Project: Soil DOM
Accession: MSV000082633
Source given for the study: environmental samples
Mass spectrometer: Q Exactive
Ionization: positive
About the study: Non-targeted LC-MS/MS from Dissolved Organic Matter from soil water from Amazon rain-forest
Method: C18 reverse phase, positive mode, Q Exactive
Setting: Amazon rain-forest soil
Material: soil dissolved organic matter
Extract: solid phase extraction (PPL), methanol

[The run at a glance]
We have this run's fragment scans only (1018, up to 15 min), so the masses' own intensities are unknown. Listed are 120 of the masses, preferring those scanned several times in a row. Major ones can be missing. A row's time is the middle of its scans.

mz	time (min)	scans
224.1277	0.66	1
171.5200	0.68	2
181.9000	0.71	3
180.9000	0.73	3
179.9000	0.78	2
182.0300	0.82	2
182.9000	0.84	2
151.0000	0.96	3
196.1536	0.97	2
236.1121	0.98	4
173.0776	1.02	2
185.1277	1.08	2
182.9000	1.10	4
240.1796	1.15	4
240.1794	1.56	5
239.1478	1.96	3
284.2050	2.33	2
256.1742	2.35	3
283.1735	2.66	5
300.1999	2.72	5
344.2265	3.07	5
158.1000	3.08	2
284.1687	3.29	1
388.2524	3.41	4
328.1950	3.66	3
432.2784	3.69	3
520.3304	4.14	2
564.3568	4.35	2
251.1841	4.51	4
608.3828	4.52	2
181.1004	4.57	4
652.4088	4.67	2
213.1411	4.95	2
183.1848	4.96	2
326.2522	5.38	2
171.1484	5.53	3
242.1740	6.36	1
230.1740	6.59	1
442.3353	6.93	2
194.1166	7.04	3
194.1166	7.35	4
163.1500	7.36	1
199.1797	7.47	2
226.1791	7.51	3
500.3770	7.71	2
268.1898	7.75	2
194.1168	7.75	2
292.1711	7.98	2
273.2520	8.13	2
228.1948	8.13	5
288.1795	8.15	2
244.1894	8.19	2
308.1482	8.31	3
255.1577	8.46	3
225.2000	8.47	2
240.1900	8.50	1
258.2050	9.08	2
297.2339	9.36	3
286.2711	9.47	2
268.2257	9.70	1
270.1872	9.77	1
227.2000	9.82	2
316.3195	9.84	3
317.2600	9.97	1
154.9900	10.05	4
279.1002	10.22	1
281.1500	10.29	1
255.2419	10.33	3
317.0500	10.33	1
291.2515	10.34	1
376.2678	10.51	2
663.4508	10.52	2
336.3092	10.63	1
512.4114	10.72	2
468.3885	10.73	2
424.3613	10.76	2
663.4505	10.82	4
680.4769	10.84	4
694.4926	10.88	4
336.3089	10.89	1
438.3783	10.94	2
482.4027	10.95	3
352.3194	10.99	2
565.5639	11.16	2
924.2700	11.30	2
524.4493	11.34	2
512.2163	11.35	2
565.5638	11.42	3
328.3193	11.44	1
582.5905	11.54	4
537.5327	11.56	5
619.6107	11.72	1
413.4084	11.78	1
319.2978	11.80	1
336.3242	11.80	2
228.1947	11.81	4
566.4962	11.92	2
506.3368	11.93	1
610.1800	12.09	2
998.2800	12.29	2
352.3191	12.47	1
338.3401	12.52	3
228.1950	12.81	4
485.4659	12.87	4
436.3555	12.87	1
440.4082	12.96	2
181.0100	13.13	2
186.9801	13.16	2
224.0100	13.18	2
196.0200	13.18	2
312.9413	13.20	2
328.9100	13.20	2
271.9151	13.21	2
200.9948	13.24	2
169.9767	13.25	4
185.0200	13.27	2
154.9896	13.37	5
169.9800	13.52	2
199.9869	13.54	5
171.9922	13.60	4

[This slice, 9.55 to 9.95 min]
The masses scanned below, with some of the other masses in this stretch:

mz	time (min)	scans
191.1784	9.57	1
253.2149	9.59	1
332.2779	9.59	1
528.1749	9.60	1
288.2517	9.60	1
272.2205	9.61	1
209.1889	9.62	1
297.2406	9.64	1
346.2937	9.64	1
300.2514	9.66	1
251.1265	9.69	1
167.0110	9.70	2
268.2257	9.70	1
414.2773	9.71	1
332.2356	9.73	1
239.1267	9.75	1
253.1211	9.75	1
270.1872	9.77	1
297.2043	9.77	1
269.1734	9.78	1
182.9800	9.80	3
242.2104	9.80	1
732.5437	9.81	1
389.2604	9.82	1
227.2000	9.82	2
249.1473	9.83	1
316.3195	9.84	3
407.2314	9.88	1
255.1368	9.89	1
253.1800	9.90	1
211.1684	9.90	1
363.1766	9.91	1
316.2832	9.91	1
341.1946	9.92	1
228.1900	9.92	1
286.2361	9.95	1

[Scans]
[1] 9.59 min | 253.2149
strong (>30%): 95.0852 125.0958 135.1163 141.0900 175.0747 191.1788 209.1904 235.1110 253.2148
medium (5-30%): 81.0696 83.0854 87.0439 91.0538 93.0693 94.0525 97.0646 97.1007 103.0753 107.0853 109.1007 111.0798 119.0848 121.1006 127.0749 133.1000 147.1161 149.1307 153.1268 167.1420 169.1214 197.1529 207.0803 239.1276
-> Tentative composition C16H29O2+.
Peak assignments:
- 81.0696 C6H9+ (C10H20O2 lost)
- 83.0854 C6H11+ (C10H18O2 lost)
- 87.0439 C4H7O2+ (C12H22 lost)
- 91.0538 C7H7+
- 93.0693 C7H9+ (C9H20O2 lost)
- 95.0852 C7H11+ (C9H18O2 lost)
- 97.0646 C6H9O+ (C10H20O lost)
- 97.1007 C7H13+ (C9H16O2 lost)
- 103.0753 C5H11O2+ (C11H18 lost)
- 107.0853 C8H11+ (C8H18O2 lost)
- 109.1007 C8H13+ (C8H16O2 lost)
- 111.0798 C7H11O+ (C9H18O lost)
- 119.0848 C9H11+
- 121.1006 C9H13+ (C7H16O2 lost)
- 125.0958 C8H13O+ (C8H16O lost)
- 127.0749 C7H11O2+ (C9H18 lost)
- 133.1000 C10H13+
- 135.1163 C10H15+ (C6H14O2 lost)
- 141.0900 C8H13O2+ (C8H16 lost)
- 153.1268 C10H17O+ (C6H12O lost)
- 167.1420 C11H19O+ (C5H10O lost)
- 169.1214 C10H17O2+ (C6H12 lost)
- 191.1788 C14H23+ (C2H6O2 lost)
- 197.1529 C12H21O2+ (C4H8 lost)
- 253.2148 C16H29O2+ (precursor)

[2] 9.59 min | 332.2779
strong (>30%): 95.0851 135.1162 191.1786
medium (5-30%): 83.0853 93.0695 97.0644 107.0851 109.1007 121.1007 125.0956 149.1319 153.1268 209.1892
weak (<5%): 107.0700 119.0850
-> Ion C18H38NO4+, likely [M+NH4]+ of C18H34O4; structure open.
Possible structures for C18H34O4 [M+NH4]+ (probability):
- CC(C)CC(C)(C#CC(C)(CC(C)C)OCCO)OCCO, p=29%
- other, p=71%
Peak assignments:
- 83.0853 C6H11+
- 93.0695 C7H9+
- 95.0851 C7H11+
- 97.0644 C6H9O+
- 107.0700 C4H11O3+
- 107.0851 C8H11+
- 109.1007 C8H13+
- 119.0850 C9H11+
- 121.1007 C9H13+
- 125.0956 C8H13O+
- 135.1162 C10H15+
- 149.1319 C11H17+
- 153.1268 C10H17O+

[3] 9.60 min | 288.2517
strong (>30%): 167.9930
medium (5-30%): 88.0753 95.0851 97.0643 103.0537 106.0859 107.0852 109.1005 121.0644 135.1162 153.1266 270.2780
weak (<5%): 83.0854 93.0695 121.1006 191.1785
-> Ion formula C16H34NO3+; adduct and structure open. This scan alone may not settle the call.
Possible structures for C16H33NO3 [M+H]+ (probability):
- Lauryl diethanolamide, CCCCCCCCCCCC(=O)N(CCO)CCO, p=10%
- other, p=90%
Peak assignments:
- 83.0854 C6H11+
- 88.0753 C4H10NO+
- 93.0695 C7H9+
- 95.0851 C7H11+
- 97.0643 C6H9O+
- 103.0537 C8H7+
- 106.0859 C4H12NO2+ (C12H22O lost)
- 107.0852 C8H11+
- 109.1005 C8H13+
- 121.0644 C8H9O+
- 121.1006 C9H13+
- 135.1162 C10H15+
- 153.1266 C10H17O+
- 191.1785 C14H23+

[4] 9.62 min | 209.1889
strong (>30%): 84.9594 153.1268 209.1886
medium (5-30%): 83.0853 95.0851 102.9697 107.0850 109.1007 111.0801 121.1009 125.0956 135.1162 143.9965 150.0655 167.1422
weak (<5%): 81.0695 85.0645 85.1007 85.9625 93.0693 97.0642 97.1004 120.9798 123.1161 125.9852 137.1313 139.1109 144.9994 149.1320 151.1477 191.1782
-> Ion formula C14H25O+; adduct and structure open.
Peak assignments:
- 81.0695 C6H9+ (C8H16O lost)
- 83.0853 C6H11+ (C8H14O lost)
- 85.0645 C5H9O+ (C9H16 lost)
- 85.1007 C6H13+ (C8H12O lost)
- 93.0693 C7H9+ (C7H16O lost)
- 95.0851 C7H11+ (C7H14O lost)
- 97.0642 C6H9O+ (C8H16 lost)
- 97.1004 C7H13+ (C7H12O lost)
- 107.0850 C8H11+ (C6H14O lost)
- 109.1007 C8H13+ (C6H12O lost)
- 111.0801 C7H11O+ (C7H14 lost)
- 121.1009 C9H13+ (C5H12O lost)
- 123.1161 C9H15+ (C5H10O lost)
- 125.0956 C8H13O+ (C6H12 lost)
- 135.1162 C10H15+ (C4H10O lost)
- 137.1313 C10H17+ (C4H8O lost)
- 139.1109 C9H15O+ (C5H10 lost)
- 149.1320 C11H17+ (C3H8O lost)
- 151.1477 C11H19+ (C3H6O lost)
- 153.1268 C10H17O+ (C4H8 lost)
- 167.1422 C11H19O+ (C3H6 lost)
- 191.1782 C14H23+ (H2O lost)
- 209.1886 C14H25O+ (precursor)

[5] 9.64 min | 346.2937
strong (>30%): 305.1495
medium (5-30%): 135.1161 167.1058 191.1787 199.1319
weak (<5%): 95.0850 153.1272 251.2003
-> Ion formula C19H40NO4+; adduct and structure open. This scan alone may not settle the call. Some main peaks are unassigned, so the spectrum may be mixed.

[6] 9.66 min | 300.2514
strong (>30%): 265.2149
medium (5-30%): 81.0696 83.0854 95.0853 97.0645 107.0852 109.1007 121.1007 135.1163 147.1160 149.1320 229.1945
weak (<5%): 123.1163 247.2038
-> Ion formula C17H34NO3+; adduct and structure open.
Peak assignments:
- 81.0696 C6H9+
- 83.0854 C6H11+
- 95.0853 C7H11+
- 97.0645 C6H9O+
- 107.0852 C8H11+
- 109.1007 C8H13+ (C9H21NO3 lost)
- 121.1007 C9H13+
- 123.1163 C9H15+ (C8H19NO3 lost)
- 135.1163 C10H15+
- 147.1160 C11H15+
- 149.1320 C11H17+
- 229.1945 C17H25+
- 247.2038 C17H27O+ (2 H2O + NH3 lost)
- 265.2149 C17H29O2+ (H2O + NH3 lost)

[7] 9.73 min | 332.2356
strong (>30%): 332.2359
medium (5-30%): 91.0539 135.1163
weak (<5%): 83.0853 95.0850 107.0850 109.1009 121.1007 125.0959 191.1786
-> Ion formula C24H30N+; adduct and structure open.
Peak assignments:
- 83.0853 C6H11+
- 91.0539 C7H7+
- 95.0850 C7H11+
- 107.0850 C8H11+
- 109.1009 C8H13+
- 121.1007 C9H13+
- 135.1163 C10H15+ (C14H15N lost)
- 191.1786 C14H23+ (C10H7N lost)
- 332.2359 C24H30N+ (precursor)

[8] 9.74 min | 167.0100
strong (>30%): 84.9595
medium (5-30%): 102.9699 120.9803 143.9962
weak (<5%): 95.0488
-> Likely calcium adduct ion: CaC3H8N2O2Na+.

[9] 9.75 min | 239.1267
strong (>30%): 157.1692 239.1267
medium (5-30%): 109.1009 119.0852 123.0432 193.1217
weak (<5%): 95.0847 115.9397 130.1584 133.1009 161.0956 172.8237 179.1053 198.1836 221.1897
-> Tentative composition C13H19O4+.

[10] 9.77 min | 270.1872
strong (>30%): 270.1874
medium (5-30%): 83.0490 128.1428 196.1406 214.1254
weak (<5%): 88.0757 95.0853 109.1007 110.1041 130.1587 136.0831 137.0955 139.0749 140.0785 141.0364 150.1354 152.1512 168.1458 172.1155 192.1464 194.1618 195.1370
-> Losses from the precursor: C4H8 to 214.1254. Small ions: 130.1587 C8H20N+, 128.1428 C8H18N+, 109.1007 C8H13+, 95.0853 C7H11+, 83.0490 C5H7O+. No formula scored well. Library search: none.

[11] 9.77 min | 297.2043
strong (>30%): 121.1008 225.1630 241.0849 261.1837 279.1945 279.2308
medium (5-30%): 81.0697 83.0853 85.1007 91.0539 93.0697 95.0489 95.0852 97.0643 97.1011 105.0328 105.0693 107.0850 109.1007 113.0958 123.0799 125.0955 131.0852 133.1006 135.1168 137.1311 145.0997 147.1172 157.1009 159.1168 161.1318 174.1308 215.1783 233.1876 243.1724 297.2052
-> Ion formula C17H29O4+; adduct and structure open.
Peak assignments:
- 81.0697 C6H9+
- 83.0853 C6H11+
- 85.1007 C6H13+
- 91.0539 C7H7+
- 93.0697 C7H9+
- 95.0489 C6H7O+
- 95.0852 C7H11+
- 97.0643 C6H9O+
- 97.1011 C7H13+
- 105.0328 C7H5O+
- 105.0693 C8H9+ (C9H20O4 lost)
- 107.0850 C8H11+ (C9H18O4 lost)
- 109.1007 C8H13+ (C9H16O4 lost)
- 113.0958 C7H13O+ (C10H16O3 lost)
- 121.1008 C9H13+ (C8H16O4 lost)
- 123.0799 C8H11O+ (C9H18O3 lost)
- 125.0955 C8H13O+ (C9H16O3 lost)
- 131.0852 C10H11+
- 133.1006 C10H13+ (C7H16O4 lost)
- 135.1168 C10H15+ (C7H14O4 lost)
- 137.1311 C10H17+ (C7H12O4 lost)
- 145.0997 C11H13+
- 147.1172 C11H15+ (C6H14O4 lost)
- 157.1009 C12H13+
- 159.1168 C12H15+
- 161.1318 C12H17+ (C5H12O4 lost)
- 215.1783 C16H23+
- 225.1630 C17H21+
- 243.1724 C17H23O+ (3 H2O lost)
- 261.1837 C17H25O2+ (2 H2O lost)
- 279.1945 C17H27O3+ (H2O lost)
- 297.2052 C17H29O4+ (precursor)

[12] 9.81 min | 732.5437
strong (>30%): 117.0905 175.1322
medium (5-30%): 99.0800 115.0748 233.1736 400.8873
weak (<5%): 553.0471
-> Likely PPG (12), CC(O)COC(C)COC(C)COC(C)COC(C)COC(C)COC(C)COC(C)COC(C)COC(C)COC(C)COC(C)CO (C36H74O13, [M+NH4]+).
Possible structures for C36H74O13 [M+NH4]+ (probability):
- PPG (12), CC(O)COC(C)COC(C)COC(C)COC(C)COC(C)COC(C)COC(C)COC(C)COC(C)COC(C)COC(C)CO, p=88%
- other, p=12%
Peak assignments:
- 99.0800 C6H11O+
- 115.0748 C6H11O2+
- 117.0905 C6H13O2+
- 175.1322 C9H19O3+
- 233.1736 C12H25O4+

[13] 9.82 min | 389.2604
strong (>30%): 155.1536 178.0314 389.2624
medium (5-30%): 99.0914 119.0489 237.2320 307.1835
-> Level 4: C23H36N2OS | [M+H]+.
Peak assignments:
- 99.0914 C5H11N2+
- 119.0489 C8H7O+
- 155.1536 C9H19N2+
- 178.0314 C9H8NOS+
- 237.2320 C15H29N2+ (C8H8OS lost)
- 307.1835 C17H27N2OS+ (C6H10 lost)
- 389.2624 C23H37N2OS+ (precursor)

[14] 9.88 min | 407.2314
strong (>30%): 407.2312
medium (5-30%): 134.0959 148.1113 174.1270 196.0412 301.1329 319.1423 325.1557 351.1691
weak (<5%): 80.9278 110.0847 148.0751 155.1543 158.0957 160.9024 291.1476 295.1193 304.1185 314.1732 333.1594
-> Ion C25H31N2O3+, likely [M+H]+ of C25H30N2O3; structure open.
Peak assignments:
- 134.0959 C9H12N+
- 148.0751 C9H10NO+
- 148.1113 C10H14N+
- 155.1543 C9H19N2+
- 158.0957 C11H12N+
- 174.1270 C12H16N+
- 291.1476 C19H19N2O+ (C6H12O2 lost)
- 314.1732 C19H24NO3+ (C6H7N lost)
- 319.1423 C20H19N2O2+ (C5H12O lost)
- 333.1594 C21H21N2O2+ (C4H10O lost)
- 351.1691 C21H23N2O3+ (C4H8 lost)
- 407.2312 C25H31N2O3+ (precursor)

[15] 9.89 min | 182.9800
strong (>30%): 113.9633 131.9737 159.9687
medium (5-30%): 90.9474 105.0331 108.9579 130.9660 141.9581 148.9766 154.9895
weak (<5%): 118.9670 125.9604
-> Likely inorganic or metal-containing ion.

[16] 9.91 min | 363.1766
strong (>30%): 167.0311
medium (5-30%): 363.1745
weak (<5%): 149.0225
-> Tentative composition C18H28NaO6+.
Possible structures for C18H28O6 [M+Na]+ (probability):
- [3-(1,1-diethoxyheptyl)-2-hydroxyphenyl] hydrogen carbonate, CCCCCCC(OCC)(OCC)c1cccc(OC(=O)O)c1O, p=7%
- OC1C(C2COC3(CCCCC3)O2)OC2OC3(CCCCC3)OC21, p=3%
- other, p=90%
Peak assignments:
- 149.0225 C8H5O3+
- 167.0311 C6H8NaO4+ (C12H20O2 lost)
- 363.1745 C18H28NaO6+ (precursor)

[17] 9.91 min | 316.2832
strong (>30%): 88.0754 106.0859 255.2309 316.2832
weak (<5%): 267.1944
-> Likely N,N-bis(2-hydroxyethyl)tetradecanamide, CCCCCCCCCCCCCC(=O)N(CCO)CCO or a close isomer (C18H37NO3, [M+H]+). Likely class: Fatty Acyls.
Peak assignments:
- 88.0754 C4H10NO+
- 106.0859 C4H12NO2+
- 255.2309 C16H31O2+ (C2H7NO lost)
- 316.2832 C18H38NO3+ (precursor)

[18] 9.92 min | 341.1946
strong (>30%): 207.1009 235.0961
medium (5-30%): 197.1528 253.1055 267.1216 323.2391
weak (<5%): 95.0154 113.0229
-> Ion C18H29O6+, likely [M+H]+ of C18H28O6; structure open.
Peak assignments:
- 113.0229 C5H5O3+
- 197.1528 C12H21O2+ (C6H8O4 lost)
- 207.1009 C12H15O3+ (C6H14O3 lost)
- 253.1055 C13H17O5+ (C5H12O lost)
- 267.1216 C14H19O5+ (C4H10O lost)

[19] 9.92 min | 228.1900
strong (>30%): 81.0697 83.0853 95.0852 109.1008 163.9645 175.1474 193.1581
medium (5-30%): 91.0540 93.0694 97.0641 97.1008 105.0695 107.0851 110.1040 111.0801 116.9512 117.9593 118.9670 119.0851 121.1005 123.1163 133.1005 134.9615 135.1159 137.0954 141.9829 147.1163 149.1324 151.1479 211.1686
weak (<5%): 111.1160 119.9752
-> No formula scored well. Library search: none.

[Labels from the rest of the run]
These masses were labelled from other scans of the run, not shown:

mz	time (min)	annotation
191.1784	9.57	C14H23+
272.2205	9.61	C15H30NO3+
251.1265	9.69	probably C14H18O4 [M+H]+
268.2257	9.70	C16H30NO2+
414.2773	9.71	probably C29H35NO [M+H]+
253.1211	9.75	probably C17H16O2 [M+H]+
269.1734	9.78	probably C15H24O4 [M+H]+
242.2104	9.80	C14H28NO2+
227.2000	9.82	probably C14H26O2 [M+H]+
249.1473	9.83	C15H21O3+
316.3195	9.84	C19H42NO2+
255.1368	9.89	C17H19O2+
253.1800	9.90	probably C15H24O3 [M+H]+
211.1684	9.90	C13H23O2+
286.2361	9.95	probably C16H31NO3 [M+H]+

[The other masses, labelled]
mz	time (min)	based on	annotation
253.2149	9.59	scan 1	tentatively C16H29O2+
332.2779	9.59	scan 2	probably C18H34O4 [M+NH4]+
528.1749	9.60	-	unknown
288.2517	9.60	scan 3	probably C16H34NO3+
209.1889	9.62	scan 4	C14H25O+
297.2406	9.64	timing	probably [M+H-H2O]+ of the molecule that gives 332.2779 (C18H34O4)
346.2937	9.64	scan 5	probably C19H40NO4+ (the spectrum may be mixed)
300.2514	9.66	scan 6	C17H34NO3+
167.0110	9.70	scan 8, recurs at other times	probably a calcium adduct ion (perhaps background, or a peak's tail)
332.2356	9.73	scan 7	C24H30N+
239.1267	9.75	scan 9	tentatively C13H19O4+
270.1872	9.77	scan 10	unknown
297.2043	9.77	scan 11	C17H29O4+
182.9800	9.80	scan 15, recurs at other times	probably an inorganic or metal-containing ion (perhaps background, or a peak's tail)
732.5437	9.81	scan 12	likely PPG (12), C36H74O13 [M+NH4]+, usually a lab contaminant
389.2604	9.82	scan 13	probably C23H36N2OS [M+H]+
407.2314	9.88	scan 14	probably C25H30N2O3 [M+H]+
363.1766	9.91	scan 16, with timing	probably [M+Na]+ of the molecule that gives 341.1946 (C18H28O6)
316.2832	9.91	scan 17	likely N,N-bis(2-hydroxyethyl)tetradecanamide or an isomer, C18H37NO3 [M+H]+, usually a lab contaminant
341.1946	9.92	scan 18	probably C18H28O6 [M+H]+
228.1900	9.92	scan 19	unknown

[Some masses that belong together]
- At 9.59 min, 2 masses probably come from one molecule, C18H34O4: 332.2779 [M+NH4]+ and 297.2406 [M+H-H2O]+.
- At 9.92 min, 2 masses probably come from one molecule, C18H28O6: 341.1946 [M+H]+ and 363.1766 [M+Na]+.